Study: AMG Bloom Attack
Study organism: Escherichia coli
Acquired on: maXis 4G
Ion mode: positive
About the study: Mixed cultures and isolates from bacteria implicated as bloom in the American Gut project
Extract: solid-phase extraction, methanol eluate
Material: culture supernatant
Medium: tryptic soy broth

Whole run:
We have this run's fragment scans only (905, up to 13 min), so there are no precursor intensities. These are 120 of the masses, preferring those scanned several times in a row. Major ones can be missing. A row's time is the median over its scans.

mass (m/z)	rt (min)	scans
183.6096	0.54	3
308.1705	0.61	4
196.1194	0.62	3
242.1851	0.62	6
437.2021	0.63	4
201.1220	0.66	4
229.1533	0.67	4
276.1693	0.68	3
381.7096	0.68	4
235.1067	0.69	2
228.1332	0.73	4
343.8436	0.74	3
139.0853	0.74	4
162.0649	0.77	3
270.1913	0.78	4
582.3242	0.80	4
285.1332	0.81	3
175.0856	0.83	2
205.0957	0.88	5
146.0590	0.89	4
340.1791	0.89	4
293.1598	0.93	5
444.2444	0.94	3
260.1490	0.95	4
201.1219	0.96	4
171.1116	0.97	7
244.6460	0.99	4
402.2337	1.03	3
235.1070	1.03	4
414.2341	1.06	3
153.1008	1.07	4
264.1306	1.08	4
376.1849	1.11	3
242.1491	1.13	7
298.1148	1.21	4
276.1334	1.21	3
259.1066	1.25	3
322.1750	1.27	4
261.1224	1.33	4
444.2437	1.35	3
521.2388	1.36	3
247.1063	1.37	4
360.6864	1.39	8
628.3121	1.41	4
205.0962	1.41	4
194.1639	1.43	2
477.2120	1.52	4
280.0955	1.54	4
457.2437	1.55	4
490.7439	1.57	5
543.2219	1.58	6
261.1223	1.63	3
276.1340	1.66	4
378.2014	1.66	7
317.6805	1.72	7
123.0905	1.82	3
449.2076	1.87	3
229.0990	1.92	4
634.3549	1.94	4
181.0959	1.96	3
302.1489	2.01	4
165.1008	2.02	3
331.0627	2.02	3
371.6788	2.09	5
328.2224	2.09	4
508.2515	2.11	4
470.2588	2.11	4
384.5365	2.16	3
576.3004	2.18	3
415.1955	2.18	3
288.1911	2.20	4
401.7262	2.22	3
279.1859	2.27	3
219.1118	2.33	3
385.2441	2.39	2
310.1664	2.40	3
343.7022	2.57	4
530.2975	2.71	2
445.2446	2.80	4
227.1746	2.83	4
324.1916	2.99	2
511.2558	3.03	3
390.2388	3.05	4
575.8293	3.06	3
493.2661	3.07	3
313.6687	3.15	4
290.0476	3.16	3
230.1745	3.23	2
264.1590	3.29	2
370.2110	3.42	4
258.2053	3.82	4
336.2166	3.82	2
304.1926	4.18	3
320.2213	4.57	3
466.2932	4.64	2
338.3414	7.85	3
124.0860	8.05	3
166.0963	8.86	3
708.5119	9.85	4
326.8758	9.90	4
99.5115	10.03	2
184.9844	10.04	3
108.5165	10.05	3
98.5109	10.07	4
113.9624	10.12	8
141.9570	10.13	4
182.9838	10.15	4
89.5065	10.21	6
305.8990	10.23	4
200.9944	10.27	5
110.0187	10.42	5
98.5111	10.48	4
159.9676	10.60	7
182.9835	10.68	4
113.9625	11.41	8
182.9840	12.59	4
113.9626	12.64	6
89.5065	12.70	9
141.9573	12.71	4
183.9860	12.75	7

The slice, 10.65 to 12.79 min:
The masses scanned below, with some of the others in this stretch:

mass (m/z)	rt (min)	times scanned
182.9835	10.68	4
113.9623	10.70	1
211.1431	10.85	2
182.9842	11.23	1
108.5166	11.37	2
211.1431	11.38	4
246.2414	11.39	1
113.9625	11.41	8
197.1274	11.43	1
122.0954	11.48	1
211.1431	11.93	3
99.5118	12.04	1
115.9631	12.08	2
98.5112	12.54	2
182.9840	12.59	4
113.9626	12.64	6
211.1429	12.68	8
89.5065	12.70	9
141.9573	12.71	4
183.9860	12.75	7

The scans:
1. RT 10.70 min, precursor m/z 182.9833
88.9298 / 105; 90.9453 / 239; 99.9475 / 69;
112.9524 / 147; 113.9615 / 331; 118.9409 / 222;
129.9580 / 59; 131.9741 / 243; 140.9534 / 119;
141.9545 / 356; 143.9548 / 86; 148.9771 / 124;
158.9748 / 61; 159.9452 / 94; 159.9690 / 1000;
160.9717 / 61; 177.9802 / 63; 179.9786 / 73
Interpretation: Likely inorganic or metal-containing ion. Estimated probability 0.80.

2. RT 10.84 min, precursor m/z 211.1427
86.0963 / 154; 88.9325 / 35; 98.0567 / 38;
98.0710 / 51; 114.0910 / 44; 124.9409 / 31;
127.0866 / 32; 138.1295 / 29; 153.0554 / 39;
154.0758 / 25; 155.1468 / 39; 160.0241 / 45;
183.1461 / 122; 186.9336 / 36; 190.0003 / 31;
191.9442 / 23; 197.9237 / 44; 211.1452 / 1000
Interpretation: Composition C11H19N2O2+; not identified further. A better scan would help confirm this.

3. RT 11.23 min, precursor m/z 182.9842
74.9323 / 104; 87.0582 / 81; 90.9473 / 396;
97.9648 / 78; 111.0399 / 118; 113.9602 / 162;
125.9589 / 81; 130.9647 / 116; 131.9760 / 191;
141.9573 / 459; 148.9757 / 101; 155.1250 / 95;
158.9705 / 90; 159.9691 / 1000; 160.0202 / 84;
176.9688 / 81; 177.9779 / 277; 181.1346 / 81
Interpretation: Likely inorganic or metal-containing ion. Estimated probability 0.80.

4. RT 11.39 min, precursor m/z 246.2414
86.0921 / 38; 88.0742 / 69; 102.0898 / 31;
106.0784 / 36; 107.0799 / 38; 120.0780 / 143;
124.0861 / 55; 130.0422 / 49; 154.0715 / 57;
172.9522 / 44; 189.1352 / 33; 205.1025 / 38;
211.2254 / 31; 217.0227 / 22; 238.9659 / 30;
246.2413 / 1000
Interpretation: Composition C14H32NO2+; not identified further. A better scan would help confirm this.

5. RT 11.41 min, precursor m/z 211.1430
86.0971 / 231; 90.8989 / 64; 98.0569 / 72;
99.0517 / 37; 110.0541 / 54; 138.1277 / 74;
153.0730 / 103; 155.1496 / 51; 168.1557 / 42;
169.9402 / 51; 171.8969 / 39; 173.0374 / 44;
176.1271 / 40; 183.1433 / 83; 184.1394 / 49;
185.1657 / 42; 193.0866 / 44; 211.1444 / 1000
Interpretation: Composition C11H19N2O2+; not identified further. A better scan would help confirm this.

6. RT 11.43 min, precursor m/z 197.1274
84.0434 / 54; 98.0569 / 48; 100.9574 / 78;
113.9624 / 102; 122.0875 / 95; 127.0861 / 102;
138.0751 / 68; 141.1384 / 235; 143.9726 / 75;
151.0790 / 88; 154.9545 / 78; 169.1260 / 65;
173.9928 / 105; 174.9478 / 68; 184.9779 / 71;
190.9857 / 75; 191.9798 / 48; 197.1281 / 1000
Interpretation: Tentative composition C10H17N2O2+. A better scan would help confirm this.

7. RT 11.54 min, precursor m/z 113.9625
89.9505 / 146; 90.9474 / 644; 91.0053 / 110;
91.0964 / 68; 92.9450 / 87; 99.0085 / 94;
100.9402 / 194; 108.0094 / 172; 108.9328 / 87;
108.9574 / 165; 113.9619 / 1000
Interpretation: Likely inorganic or metal-containing ion. Estimated probability 0.80.

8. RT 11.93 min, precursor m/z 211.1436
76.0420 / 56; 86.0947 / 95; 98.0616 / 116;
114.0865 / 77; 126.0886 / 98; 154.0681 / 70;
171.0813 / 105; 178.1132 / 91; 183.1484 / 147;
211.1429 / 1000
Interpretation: Tentatively Cyclo(proline-leucine), CC(C)CC1NC(=O)C2CCCN2C1=O or a related isomer (C11H18N2O2, [M+H]+).

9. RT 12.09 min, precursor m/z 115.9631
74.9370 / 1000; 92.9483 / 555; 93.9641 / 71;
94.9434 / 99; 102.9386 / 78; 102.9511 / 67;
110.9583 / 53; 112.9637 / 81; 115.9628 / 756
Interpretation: Likely inorganic or metal-containing ion. Estimated probability 0.80.

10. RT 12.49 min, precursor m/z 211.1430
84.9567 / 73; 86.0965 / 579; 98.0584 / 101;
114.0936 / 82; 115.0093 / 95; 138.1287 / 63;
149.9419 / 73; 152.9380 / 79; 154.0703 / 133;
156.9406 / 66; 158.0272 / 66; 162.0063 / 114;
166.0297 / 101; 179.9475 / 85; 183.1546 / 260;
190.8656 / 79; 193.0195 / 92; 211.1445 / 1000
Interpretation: Tentative composition C11H19N2O2+.

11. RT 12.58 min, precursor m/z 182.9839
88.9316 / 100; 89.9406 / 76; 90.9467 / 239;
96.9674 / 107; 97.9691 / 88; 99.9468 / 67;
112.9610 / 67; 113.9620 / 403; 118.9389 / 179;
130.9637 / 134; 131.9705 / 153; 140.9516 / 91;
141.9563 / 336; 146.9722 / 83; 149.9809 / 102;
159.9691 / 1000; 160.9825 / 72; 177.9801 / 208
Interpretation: Likely inorganic or metal-containing ion. Estimated probability 0.80.

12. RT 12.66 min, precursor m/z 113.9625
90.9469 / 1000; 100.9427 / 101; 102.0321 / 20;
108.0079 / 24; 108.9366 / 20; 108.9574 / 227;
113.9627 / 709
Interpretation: Likely inorganic or metal-containing ion. A better scan would help confirm this. Estimated probability 0.68.

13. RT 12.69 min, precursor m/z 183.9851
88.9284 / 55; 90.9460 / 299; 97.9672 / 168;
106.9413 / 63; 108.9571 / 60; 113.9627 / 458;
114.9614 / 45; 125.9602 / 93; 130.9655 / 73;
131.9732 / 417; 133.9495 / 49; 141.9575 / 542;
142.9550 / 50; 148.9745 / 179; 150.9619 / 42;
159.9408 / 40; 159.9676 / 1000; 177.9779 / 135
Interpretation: Likely inorganic or metal-containing ion. Estimated probability 0.80.

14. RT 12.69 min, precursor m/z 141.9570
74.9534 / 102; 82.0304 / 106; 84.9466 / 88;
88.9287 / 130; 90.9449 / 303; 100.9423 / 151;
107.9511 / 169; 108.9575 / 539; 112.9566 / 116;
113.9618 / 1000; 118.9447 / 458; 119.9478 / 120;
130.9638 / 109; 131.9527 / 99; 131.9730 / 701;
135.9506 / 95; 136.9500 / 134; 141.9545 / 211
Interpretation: Likely inorganic or metal-containing ion. Estimated probability 0.80.

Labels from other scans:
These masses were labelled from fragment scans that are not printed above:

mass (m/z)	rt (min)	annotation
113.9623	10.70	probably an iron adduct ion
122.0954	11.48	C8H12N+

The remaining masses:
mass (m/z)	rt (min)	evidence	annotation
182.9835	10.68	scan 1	probably an inorganic or metal-containing ion
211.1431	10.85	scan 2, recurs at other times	probably C11H19N2O2+ (perhaps background, or a peak's tail)
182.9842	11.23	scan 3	probably an inorganic or metal-containing ion
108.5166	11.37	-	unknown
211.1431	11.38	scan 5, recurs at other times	probably C11H19N2O2+ (perhaps background, or a peak's tail)
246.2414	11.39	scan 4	probably C14H32NO2+
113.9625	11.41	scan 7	probably an inorganic or metal-containing ion
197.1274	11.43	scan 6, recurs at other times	tentatively C10H17N2O2+ (perhaps background, or a peak's tail)
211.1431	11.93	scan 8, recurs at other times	tentatively Cyclo(proline-leucine) or an isomer, C11H18N2O2 [M+H]+ (perhaps background, or a peak's tail)
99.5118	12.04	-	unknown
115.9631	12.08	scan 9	probably an inorganic or metal-containing ion
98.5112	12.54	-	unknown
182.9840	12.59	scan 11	probably an inorganic or metal-containing ion
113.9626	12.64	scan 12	probably an inorganic or metal-containing ion
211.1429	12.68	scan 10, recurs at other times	tentatively C11H19N2O2+ (perhaps background, or a peak's tail)
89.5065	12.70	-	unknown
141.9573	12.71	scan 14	probably an inorganic or metal-containing ion
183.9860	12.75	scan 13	probably an inorganic or metal-containing ion